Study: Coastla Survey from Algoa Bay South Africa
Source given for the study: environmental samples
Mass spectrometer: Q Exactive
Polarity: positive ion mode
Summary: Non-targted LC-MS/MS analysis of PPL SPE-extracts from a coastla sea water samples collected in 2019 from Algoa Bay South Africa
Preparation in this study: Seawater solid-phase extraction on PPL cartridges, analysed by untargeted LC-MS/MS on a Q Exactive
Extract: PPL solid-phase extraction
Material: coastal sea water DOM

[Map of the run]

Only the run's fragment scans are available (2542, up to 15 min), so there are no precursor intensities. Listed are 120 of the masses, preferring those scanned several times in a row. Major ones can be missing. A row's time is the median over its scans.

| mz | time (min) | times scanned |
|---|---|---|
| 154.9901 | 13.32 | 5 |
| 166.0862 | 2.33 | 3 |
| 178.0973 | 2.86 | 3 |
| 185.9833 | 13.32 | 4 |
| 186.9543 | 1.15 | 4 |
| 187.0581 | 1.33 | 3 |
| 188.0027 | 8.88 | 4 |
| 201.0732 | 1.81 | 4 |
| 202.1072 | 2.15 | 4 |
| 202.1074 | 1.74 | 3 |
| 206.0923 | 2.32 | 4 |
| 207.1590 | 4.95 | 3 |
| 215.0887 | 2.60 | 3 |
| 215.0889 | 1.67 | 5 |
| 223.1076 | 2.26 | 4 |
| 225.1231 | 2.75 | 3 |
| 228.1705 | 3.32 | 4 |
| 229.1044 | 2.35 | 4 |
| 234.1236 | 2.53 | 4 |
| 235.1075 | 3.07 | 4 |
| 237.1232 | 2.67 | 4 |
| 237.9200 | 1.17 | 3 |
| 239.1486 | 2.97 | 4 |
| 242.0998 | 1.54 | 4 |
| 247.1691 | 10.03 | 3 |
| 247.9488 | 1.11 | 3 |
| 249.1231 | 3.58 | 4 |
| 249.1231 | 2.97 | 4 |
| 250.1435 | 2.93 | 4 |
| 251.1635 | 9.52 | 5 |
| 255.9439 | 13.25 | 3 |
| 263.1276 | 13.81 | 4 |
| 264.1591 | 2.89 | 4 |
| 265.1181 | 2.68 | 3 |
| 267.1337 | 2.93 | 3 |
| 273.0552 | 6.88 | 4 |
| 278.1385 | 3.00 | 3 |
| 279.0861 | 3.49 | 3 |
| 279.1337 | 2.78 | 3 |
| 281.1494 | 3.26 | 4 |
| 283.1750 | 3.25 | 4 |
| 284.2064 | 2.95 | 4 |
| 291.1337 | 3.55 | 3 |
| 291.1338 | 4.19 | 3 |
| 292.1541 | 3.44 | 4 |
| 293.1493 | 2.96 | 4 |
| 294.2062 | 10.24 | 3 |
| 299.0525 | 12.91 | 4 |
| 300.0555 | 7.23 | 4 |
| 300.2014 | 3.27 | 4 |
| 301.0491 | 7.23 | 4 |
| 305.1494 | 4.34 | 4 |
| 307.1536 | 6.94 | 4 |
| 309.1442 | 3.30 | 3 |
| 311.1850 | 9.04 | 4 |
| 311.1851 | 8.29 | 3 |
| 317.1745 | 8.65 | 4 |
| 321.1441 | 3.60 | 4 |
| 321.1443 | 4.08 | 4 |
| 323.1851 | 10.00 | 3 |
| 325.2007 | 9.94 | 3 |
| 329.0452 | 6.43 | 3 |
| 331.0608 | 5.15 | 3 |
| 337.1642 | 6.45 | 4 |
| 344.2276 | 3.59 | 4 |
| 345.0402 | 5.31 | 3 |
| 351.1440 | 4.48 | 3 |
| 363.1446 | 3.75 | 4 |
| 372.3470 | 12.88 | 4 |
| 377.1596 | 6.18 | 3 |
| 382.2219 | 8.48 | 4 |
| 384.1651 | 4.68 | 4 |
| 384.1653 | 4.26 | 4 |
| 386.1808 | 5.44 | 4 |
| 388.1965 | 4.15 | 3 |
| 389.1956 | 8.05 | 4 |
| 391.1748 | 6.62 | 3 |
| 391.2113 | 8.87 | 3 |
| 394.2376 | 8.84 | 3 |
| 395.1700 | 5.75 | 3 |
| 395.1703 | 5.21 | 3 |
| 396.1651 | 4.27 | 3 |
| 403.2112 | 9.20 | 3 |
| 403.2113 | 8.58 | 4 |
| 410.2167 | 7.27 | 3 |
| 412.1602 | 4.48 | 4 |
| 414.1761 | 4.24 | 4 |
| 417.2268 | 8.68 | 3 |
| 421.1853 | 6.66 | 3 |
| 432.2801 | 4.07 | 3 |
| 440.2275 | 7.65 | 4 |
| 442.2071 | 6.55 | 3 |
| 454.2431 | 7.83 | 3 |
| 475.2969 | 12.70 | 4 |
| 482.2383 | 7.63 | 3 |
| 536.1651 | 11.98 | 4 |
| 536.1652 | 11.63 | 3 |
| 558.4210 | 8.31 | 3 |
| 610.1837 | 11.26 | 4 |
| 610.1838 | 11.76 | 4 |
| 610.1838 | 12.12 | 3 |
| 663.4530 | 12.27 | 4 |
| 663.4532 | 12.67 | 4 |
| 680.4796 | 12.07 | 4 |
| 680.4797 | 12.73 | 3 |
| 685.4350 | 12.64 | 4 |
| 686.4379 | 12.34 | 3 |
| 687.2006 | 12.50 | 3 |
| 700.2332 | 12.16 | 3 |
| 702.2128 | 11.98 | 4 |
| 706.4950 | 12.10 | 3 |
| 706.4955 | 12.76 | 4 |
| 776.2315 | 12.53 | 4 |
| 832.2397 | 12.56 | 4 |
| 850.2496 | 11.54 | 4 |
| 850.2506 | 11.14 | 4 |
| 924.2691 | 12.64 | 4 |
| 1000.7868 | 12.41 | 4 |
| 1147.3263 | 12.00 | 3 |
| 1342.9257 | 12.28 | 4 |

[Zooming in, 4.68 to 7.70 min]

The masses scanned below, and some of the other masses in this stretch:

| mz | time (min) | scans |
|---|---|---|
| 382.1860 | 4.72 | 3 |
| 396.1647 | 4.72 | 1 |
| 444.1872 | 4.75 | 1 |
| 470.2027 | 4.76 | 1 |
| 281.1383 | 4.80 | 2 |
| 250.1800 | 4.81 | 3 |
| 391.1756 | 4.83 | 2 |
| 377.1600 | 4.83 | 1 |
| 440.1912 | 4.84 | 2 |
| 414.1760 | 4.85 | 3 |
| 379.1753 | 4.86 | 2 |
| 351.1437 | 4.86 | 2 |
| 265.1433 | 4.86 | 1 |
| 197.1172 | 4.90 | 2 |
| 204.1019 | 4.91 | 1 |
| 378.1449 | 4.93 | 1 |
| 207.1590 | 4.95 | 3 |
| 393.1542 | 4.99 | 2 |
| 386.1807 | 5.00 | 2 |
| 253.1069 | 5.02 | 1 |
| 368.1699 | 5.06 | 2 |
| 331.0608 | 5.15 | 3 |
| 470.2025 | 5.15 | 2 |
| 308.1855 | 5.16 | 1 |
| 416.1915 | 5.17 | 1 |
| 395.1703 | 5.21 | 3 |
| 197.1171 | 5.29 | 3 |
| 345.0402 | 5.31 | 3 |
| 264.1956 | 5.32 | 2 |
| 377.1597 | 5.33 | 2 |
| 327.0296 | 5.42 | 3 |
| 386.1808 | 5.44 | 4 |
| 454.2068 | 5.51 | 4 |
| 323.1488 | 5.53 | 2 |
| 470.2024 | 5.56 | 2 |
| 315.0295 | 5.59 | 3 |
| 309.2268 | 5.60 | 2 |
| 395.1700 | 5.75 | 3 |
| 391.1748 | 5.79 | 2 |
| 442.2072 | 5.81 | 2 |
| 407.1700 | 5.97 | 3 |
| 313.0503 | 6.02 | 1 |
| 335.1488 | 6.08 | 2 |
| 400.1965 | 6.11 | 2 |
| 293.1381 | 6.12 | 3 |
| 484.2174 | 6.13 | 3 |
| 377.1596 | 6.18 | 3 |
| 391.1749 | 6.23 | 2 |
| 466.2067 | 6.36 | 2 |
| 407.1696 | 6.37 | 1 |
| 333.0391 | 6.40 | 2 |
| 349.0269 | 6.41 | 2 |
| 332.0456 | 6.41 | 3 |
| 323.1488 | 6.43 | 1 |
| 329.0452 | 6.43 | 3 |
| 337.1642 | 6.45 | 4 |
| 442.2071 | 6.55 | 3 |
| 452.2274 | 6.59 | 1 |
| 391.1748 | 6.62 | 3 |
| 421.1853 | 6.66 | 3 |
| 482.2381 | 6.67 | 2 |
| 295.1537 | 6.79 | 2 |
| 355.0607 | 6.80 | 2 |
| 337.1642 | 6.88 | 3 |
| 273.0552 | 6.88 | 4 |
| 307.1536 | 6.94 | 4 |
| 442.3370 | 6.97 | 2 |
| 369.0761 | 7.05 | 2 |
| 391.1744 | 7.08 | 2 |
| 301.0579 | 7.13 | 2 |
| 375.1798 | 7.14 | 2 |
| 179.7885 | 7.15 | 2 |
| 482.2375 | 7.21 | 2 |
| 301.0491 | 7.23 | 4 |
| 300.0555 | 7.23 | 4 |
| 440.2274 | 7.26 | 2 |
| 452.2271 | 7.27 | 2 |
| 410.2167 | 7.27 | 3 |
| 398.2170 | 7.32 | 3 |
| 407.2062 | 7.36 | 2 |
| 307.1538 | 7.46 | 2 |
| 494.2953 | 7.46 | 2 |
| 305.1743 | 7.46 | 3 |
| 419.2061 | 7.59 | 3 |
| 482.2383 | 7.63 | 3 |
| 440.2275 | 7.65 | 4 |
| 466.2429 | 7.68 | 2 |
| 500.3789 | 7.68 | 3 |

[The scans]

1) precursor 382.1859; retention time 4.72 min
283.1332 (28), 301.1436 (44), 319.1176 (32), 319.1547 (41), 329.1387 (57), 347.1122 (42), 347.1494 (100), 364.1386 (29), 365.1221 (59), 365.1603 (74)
Mass differences fit NH3 to 365.1603, H2O + NH3 to 347.1494. No confident formula. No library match.

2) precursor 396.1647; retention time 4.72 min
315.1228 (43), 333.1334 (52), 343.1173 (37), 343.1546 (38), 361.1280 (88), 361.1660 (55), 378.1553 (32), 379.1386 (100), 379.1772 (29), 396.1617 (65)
Mass differences fit NH3 to 379.1386, H2O to 378.1553, H2O + NH3 to 361.1280. No confident formula. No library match.

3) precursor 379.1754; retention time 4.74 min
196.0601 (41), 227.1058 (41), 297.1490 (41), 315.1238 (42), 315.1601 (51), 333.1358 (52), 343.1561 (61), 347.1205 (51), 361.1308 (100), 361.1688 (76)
Mass differences fit CH2O2 + H2O to 315.1601. No confident formula. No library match.

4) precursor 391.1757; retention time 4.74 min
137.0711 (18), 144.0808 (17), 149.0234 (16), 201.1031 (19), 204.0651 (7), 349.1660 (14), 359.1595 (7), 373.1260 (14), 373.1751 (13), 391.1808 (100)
Mass differences fit C2H2O to 349.1660. Fragments with one fitting formula: 144.0808 C10H10N+, 137.0711 C7H9N2O+. No confident formula. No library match.

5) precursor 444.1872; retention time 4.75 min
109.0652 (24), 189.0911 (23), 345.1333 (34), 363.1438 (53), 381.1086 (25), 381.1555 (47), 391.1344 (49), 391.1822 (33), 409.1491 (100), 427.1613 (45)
Likely metal adduct ion. (p = 0.53)

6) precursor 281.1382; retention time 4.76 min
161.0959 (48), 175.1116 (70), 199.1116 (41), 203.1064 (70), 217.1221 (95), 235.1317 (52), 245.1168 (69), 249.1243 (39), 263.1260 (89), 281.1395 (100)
C15H21O5+; most likely C15H20O5 as [M+H]+. No structure assigned. (p = 0.88).
Peak assignments:
281.1395 C15H21O5+ (precursor)
245.1168 C15H17O3+ (loss of 2 H2O)
217.1221 C14H17O2+ (loss of CH2O2 + H2O)
203.1064 C13H15O2+ (loss of C2H6O3)
199.1116 C14H15O+
175.1116 C12H15O+

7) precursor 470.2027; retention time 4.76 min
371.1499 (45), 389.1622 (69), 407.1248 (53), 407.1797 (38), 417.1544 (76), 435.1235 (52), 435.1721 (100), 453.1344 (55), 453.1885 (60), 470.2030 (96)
The ion is C22H32NO10+. (p = 0.97).
Peak assignments:
470.2030 C22H32NO10+ (precursor)
417.1544 C22H25O8+ (loss of 2 H2O + NH3)
407.1797 C17H29NO10+•
371.1499 C21H23O6+

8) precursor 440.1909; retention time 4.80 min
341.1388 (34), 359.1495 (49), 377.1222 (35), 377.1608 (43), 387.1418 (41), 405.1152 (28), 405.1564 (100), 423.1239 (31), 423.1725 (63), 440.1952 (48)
C21H30NO9+; most likely C21H26O9 as [M+NH4]+. No structure assigned. (p = 0.96).
Peak assignments:
440.1952 C21H30NO9+ (precursor)
377.1608 C20H25O7+ (loss of CH5NO2)
377.1222 C19H21O8+
359.1495 C20H23O6+
341.1388 C20H21O5+

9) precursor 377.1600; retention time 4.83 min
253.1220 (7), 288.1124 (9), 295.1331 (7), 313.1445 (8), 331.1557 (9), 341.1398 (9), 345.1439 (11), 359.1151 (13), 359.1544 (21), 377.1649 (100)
Mass differences fit 2 H2O to 341.1398, CH2O2 to 331.1557, CH2O2 + H2O to 313.1445. No confident formula. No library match.

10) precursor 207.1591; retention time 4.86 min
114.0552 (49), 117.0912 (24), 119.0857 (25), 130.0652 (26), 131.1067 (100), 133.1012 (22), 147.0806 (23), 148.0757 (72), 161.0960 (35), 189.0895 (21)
The ion is C10H23O4+. This scan alone may not settle the call.

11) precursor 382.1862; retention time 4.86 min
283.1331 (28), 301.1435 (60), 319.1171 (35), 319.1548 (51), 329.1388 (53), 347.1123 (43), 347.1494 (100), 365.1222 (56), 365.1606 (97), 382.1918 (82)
Mass differences fit NH3 to 365.1606, H2O + NH3 to 347.1494. Ranked ion formulas (unconfirmed): C19H28NO7+, score 0.71. The first would be C19H24O7 as [M+NH4]+. If C19H28NO7+: assigned product ions: 365.1606 C19H25O7+, 347.1494 C19H23O6+, 329.1388 C19H21O5+, 319.1548 C18H23O5+, 319.1171 C17H19O6+, 301.1435 C18H21O4+, 283.1331 C18H19O3+. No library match.

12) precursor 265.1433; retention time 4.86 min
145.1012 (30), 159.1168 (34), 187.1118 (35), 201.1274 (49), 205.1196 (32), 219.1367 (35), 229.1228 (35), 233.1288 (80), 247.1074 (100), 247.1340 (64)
Mass differences fit H2O to 247.1340, 2 H2O to 229.1228, CH2O2 + H2O to 201.1274. No confident formula. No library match.

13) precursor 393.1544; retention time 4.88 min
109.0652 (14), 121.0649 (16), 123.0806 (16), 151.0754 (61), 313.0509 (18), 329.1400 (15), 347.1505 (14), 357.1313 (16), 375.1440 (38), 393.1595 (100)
Mass differences fit H2O to 375.1440, CH2O2 to 347.1505, CH2O2 + H2O to 329.1400. Fragments with one fitting formula: 151.0754 C9H11O2+, 121.0649 C8H9O+, 109.0652 C7H9O+. No confident formula. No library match.

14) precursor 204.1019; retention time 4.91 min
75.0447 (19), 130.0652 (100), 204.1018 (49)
The ion is C12H14NO2+. (p = 0.99).
Peak assignments:
204.1018 C12H14NO2+ (precursor)
130.0652 C9H8N+ (loss of C3H6O2)
75.0447 C3H7O2+

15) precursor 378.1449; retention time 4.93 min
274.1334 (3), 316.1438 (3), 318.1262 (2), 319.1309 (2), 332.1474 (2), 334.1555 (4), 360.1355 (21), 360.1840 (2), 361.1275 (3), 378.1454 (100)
Mass differences fit H2O to 360.1355, CO2 to 334.1555. Ranked ion formulas (unconfirmed): C21H20N3O4+, score 0.57. The first would be C21H19N3O4 as [M+H]+. If C21H20N3O4+: assigned ions: 360.1355 C21H18N3O3+, 334.1555 C20H20N3O2+, 316.1438 C20H18N3O+, 274.1334 C18H16N3+. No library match.

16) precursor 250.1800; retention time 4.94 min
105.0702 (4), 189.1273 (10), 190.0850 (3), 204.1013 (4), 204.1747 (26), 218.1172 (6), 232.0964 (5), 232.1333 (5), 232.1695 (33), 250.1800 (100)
C15H24NO2+; most likely C15H23NO2 as [M+H]+. No structure assigned. (p = 0.90).
Peak assignments:
250.1800 C15H24NO2+ (precursor)
232.1695 C15H22NO+ (loss of H2O)
204.1747 C14H22N+ (loss of CH2O2)
189.1273 C13H17O+ (loss of C2H7NO)
105.0702 C8H9+

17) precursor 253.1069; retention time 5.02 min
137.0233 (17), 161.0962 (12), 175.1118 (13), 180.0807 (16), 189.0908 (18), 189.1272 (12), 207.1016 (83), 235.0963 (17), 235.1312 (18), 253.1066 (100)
C13H17O5+; most likely C13H16O5 as [M+H]+. No structure assigned. (p = 0.78).
Peak assignments:
253.1066 C13H17O5+ (precursor)
235.0963 C13H15O4+ (loss of H2O)
207.1016 C12H15O3+ (loss of CH2O2)
189.0908 C12H13O2+ (loss of CH2O2 + H2O)
175.1118 C12H15O+ (loss of CH2O4)
137.0233 C7H5O3+

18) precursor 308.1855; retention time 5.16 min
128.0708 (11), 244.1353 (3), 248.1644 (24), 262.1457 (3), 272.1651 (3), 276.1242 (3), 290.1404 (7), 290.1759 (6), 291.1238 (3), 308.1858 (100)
Tentative composition C17H26NO4+. (p = 0.82).
Peak assignments:
308.1858 C17H26NO4+ (precursor)
290.1759 C17H24NO3+ (loss of H2O)
272.1651 C17H22NO2+ (loss of 2 H2O)
248.1644 C15H22NO2+ (loss of C2H4O2)
128.0708 C6H10NO2+

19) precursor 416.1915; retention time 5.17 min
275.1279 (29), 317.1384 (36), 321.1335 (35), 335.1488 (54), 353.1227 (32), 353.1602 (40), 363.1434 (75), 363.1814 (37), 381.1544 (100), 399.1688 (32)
C19H30NO9+; most likely C19H26O9 as [M+NH4]+. No structure assigned. (p = 0.89).
Peak assignments:
381.1544 C19H25O8+ (loss of H2O + NH3)
363.1434 C19H23O7+ (loss of 2 H2O + NH3)
353.1602 C18H25O7+ (loss of CH5NO2)
353.1227 C17H21O8+
335.1488 C18H23O6+
321.1335 C17H21O6+
317.1384 C18H21O5+
275.1279 C16H19O4+

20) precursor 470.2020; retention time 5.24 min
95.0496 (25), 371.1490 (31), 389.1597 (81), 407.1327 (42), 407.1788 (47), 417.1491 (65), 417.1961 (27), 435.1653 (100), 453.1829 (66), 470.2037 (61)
The ion is C22H32NO10+. (p = 0.97).
Peak assignments:
470.2037 C22H32NO10+ (precursor)
435.1653 C22H27O9+ (loss of H2O + NH3)
407.1788 C17H29NO10+•
407.1327 C20H23O9+
389.1597 C21H25O7+
371.1490 C21H23O6+
95.0496 C6H7O+

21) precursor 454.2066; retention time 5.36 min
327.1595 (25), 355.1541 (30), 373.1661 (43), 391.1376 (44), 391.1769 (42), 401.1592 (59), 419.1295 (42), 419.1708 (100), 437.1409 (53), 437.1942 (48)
C22H32NO9+; most likely C22H28O9 as [M+NH4]+. No structure assigned. (p = 0.92). Likely class: Prenol lipids.
Peak assignments:
419.1708 C22H27O8+ (loss of H2O + NH3)
401.1592 C22H25O7+ (loss of 2 H2O + NH3)
355.1541 C21H23O5+
327.1595 C20H23O4+

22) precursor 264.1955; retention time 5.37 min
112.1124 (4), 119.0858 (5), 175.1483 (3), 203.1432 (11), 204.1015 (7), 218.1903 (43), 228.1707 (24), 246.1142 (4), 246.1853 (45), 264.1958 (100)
C16H26NO2+; most likely C16H25NO2 as [M+H]+. No structure assigned. (p = 0.90).
Peak assignments:
264.1958 C16H26NO2+ (precursor)
246.1853 C16H24NO+ (loss of H2O)
218.1903 C15H24N+ (loss of CH2O2)
203.1432 C14H19O+ (loss of C2H7NO)
175.1483 C13H19+ (loss of C3H7NO2)
119.0858 C9H11+
112.1124 C7H14N+

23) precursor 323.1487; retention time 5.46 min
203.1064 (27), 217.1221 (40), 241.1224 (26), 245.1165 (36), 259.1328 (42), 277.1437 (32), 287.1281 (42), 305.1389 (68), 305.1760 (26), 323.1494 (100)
The ion is C17H23O6+. (p = 1.00).
Peak assignments:
323.1494 C17H23O6+ (precursor)
305.1389 C17H21O5+ (loss of H2O)
287.1281 C17H19O4+ (loss of 2 H2O)
277.1437 C16H21O4+ (loss of CH2O2)
259.1328 C16H19O3+ (loss of CH2O2 + H2O)
245.1165 C15H17O3+ (loss of C2H6O3)
241.1224 C16H17O2+
217.1221 C14H17O2+
203.1064 C13H15O2+

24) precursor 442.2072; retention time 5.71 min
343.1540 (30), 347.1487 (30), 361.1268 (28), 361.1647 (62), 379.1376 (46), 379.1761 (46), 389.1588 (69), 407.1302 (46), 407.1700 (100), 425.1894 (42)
C21H32NO9+; most likely C21H28O9 as [M+NH4]+. No structure assigned. (p = 0.91).
Peak assignments:
407.1700 C21H27O8+ (loss of H2O + NH3)
389.1588 C21H25O7+ (loss of 2 H2O + NH3)
379.1761 C20H27O7+ (loss of CH5NO2)
361.1647 C20H25O6+
347.1487 C19H23O6+
343.1540 C20H23O5+

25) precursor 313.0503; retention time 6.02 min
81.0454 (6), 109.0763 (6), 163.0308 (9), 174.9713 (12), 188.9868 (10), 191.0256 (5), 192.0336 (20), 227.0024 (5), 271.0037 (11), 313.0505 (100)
C14H15Cl2N2O2+; most likely C14H14Cl2N2O2 as [M+H]+. No structure assigned. (p = 0.98). Likely class: Benzene and substituted derivatives.
Peak assignments:
313.0505 C14H15Cl2N2O2+ (precursor)
271.0037 C11H9Cl2N2O2+ (loss of C3H6)
227.0024 C11H9Cl2O+ (loss of C3H6N2O)
192.0336 C8H12Cl2N+
191.0256 C11H8ClO+
188.9868 C8H7Cl2O+
174.9713 C7H5Cl2O+
163.0308 C10H8Cl+
109.0763 C6H9N2+
81.0454 C4H5N2+

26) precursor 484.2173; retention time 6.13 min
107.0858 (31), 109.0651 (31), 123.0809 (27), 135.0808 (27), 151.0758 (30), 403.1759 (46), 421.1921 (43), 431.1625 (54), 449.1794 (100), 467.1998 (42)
C23H34NO10+; most likely C23H30O10 as [M+NH4]+. No structure assigned. (p = 0.96).
Peak assignments:
449.1794 C23H29O9+ (loss of H2O + NH3)
403.1759 C22H27O7+
151.0758 C9H11O2+
109.0651 C7H9O+
107.0858 C8H11+

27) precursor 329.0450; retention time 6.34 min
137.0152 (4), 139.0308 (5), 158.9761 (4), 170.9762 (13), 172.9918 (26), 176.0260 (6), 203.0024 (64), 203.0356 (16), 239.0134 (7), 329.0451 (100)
C14H15Cl2N2O3+; most likely C14H14Cl2N2O3 as [M+H]+. No structure assigned. (p = 1.00). Likely class: Benzene and substituted derivatives.
Peak assignments:
329.0451 C14H15Cl2N2O3+ (precursor)
239.0134 C11H9Cl2N2+ (loss of C3H6O3)
203.0024 C9H9Cl2O+
176.0260 C10H7ClN+
172.9918 C8H7Cl2+
170.9762 C8H5Cl2+
158.9761 C7H5Cl2+
139.0308 C8H8Cl+
137.0152 C8H6Cl+
Structure candidates for C14H14Cl2N2O3 [M+H]+, most likely first:
COCC(=O)OC(Cn1ccnc1)c1ccc(Cl)cc1Cl (in silico), p=0.15
COC(=O)COC(Cn1ccnc1)c1ccc(Cl)cc1Cl (in silico), p=0.05
none of these, p=0.80

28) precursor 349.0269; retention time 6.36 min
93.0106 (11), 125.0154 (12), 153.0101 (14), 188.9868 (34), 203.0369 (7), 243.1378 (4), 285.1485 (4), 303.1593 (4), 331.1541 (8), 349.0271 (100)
C14H16Cl3N2O2+; most likely C14H15Cl3N2O2 as [M+H]+. No structure assigned. (p = 0.92).
Peak assignments:
349.0271 C14H16Cl3N2O2+ (precursor)
203.0369 C11H8ClN2+
188.9868 C8H7Cl2O+
153.0101 C8H6ClO+
125.0154 C7H6Cl+
93.0106 C3H6ClO+

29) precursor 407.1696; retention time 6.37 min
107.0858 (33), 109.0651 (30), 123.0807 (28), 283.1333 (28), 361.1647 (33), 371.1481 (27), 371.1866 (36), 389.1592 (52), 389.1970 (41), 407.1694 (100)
The ion is C21H27O8+. (p = 0.99).
Peak assignments:
407.1694 C21H27O8+ (precursor)
389.1592 C21H25O7+ (loss of H2O)
371.1481 C21H23O6+ (loss of 2 H2O)
361.1647 C20H25O6+ (loss of CH2O2)
283.1333 C18H19O3+
109.0651 C7H9O+
107.0858 C8H11+

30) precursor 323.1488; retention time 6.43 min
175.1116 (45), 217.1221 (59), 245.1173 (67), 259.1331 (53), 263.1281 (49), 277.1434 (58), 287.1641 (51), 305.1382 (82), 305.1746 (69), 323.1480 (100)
C17H23O6+; most likely C17H22O6 as [M+H]+. No structure assigned. (p = 0.87).
Peak assignments:
323.1480 C17H23O6+ (precursor)
305.1382 C17H21O5+ (loss of H2O)
277.1434 C16H21O4+ (loss of CH2O2)
263.1281 C15H19O4+ (loss of C2H4O2)
259.1331 C16H19O3+ (loss of CH2O2 + H2O)
245.1173 C15H17O3+ (loss of C2H6O3)
217.1221 C14H17O2+
175.1116 C12H15O+

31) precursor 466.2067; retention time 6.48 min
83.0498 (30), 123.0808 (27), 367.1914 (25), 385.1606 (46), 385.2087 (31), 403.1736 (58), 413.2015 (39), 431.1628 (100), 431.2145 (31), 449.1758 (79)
The ion is C23H32NO9+. (p = 0.98).
Peak assignments:
83.0498 C5H7O+

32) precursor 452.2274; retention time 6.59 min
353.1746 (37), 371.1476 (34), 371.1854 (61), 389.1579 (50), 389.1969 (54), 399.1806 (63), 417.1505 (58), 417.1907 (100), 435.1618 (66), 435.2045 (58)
C23H34NO8+; most likely C23H30O8 as [M+NH4]+. No structure assigned. (p = 0.95).
Peak assignments:
417.1907 C23H29O7+ (loss of H2O + NH3)
399.1806 C23H27O6+ (loss of 2 H2O + NH3)
389.1969 C22H29O6+ (loss of CH5NO2)
371.1854 C22H27O5+
353.1746 C22H25O4+

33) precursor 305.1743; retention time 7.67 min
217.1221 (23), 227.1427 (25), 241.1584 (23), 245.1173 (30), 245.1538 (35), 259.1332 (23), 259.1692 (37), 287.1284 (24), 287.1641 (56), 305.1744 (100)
The ion is C18H25O4+. (p = 1.00).
Peak assignments:
305.1744 C18H25O4+ (precursor)
287.1641 C18H23O3+ (loss of H2O)
259.1692 C17H23O2+ (loss of CH2O2)
259.1332 C16H19O3+ (loss of C2H6O)
245.1538 C16H21O2+ (loss of C2H4O2)
245.1173 C15H17O3+ (loss of C3H8O)
241.1584 C17H21O+ (loss of CH2O2 + H2O)
227.1427 C16H19O+ (loss of C2H6O3)
217.1221 C14H17O2+ (loss of C4H8O2)

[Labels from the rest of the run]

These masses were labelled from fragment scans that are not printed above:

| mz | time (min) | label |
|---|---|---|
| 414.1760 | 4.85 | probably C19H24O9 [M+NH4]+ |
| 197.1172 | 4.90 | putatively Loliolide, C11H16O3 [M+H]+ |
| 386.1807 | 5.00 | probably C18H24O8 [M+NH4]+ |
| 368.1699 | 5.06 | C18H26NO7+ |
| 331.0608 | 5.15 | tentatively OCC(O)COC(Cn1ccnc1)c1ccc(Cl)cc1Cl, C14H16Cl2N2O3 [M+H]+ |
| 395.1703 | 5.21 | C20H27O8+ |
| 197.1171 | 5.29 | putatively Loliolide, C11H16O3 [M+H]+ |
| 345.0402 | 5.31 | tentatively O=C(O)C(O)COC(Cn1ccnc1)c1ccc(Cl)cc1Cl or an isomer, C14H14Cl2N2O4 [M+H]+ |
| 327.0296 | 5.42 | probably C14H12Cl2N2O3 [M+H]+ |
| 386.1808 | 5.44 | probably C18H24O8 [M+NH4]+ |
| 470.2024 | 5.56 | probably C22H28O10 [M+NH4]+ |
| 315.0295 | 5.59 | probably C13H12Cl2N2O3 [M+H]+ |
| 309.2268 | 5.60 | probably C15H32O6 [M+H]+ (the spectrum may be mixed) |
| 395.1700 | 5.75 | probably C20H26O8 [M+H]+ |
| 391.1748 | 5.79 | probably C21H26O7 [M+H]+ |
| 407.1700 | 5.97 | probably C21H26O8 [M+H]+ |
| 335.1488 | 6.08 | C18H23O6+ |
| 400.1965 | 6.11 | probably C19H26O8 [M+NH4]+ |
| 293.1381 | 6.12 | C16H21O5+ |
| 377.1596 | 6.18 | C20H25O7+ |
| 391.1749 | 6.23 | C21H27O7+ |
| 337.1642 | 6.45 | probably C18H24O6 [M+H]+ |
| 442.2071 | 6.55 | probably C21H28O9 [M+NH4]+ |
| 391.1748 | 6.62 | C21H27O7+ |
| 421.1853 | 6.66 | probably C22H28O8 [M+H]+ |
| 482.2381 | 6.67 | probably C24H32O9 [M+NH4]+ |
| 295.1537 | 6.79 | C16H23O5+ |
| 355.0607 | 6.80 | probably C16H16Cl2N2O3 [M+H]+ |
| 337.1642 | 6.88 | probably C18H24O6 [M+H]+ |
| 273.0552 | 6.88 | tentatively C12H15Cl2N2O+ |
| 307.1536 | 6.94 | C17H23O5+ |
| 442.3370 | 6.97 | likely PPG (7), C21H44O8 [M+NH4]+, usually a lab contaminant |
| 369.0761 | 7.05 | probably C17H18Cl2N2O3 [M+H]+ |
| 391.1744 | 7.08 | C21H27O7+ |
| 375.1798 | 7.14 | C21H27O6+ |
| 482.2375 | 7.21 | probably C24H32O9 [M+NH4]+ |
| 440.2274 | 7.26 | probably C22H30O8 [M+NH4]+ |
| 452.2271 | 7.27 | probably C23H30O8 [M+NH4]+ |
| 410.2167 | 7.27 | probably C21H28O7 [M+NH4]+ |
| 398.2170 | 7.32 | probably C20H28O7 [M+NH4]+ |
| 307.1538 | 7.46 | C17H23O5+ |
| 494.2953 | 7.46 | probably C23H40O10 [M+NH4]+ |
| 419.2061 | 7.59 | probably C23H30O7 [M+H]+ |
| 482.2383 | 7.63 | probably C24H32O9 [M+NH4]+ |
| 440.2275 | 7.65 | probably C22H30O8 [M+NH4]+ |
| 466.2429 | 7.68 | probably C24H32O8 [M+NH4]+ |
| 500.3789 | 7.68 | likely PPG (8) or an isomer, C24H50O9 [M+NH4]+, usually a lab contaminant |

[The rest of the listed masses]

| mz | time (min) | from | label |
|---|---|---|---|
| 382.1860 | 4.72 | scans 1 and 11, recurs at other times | not assigned (perhaps background, or a peak's tail) |
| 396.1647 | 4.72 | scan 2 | not assigned |
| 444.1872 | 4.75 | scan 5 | probably a metal adduct ion |
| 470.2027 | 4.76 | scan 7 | C22H32NO10+ |
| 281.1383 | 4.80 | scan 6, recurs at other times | probably C15H20O5 [M+H]+ (perhaps background, or a peak's tail) |
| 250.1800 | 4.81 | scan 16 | probably C15H23NO2 [M+H]+ |
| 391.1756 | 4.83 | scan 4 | not assigned |
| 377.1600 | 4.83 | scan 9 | not assigned |
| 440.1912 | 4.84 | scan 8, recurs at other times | probably C21H26O9 [M+NH4]+ (perhaps background, or a peak's tail) |
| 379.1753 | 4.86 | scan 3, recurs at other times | not assigned (perhaps background, or a peak's tail) |
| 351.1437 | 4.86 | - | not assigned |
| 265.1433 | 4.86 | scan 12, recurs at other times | not assigned (perhaps background, or a peak's tail) |
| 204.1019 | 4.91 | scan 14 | C12H14NO2+ |
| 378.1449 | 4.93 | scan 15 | not assigned |
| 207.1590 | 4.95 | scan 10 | probably C10H23O4+ |
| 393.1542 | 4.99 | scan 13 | not assigned |
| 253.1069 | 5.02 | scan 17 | probably C13H16O5 [M+H]+ |
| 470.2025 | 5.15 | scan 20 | C22H32NO10+ |
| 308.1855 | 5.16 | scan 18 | tentatively C17H26NO4+ |
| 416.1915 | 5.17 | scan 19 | probably C19H26O9 [M+NH4]+ |
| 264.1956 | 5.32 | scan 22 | probably C16H25NO2 [M+H]+ |
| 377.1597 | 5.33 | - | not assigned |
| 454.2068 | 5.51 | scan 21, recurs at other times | probably C22H28O9 [M+NH4]+ (perhaps background, or a peak's tail) |
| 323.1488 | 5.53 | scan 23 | C17H23O6+ |
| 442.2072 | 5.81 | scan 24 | probably C21H28O9 [M+NH4]+ |
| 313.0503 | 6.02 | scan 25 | probably C14H14Cl2N2O2 [M+H]+ |
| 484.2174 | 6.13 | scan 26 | probably C23H30O10 [M+NH4]+ |
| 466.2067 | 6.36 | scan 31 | C23H32NO9+ |
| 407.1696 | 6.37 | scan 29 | C21H27O8+ |
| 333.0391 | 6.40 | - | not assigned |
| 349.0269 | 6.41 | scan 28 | probably C14H15Cl3N2O2 [M+H]+ |
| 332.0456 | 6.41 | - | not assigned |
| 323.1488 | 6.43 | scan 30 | probably C17H22O6 [M+H]+ |
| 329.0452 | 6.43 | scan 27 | probably C14H14Cl2N2O3 [M+H]+ |
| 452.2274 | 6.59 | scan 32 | probably C23H30O8 [M+NH4]+ |
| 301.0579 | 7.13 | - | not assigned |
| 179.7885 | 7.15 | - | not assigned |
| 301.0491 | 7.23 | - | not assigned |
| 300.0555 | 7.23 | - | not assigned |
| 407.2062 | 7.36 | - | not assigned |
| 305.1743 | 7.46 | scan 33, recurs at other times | C18H25O4+ (perhaps background, or a peak's tail) |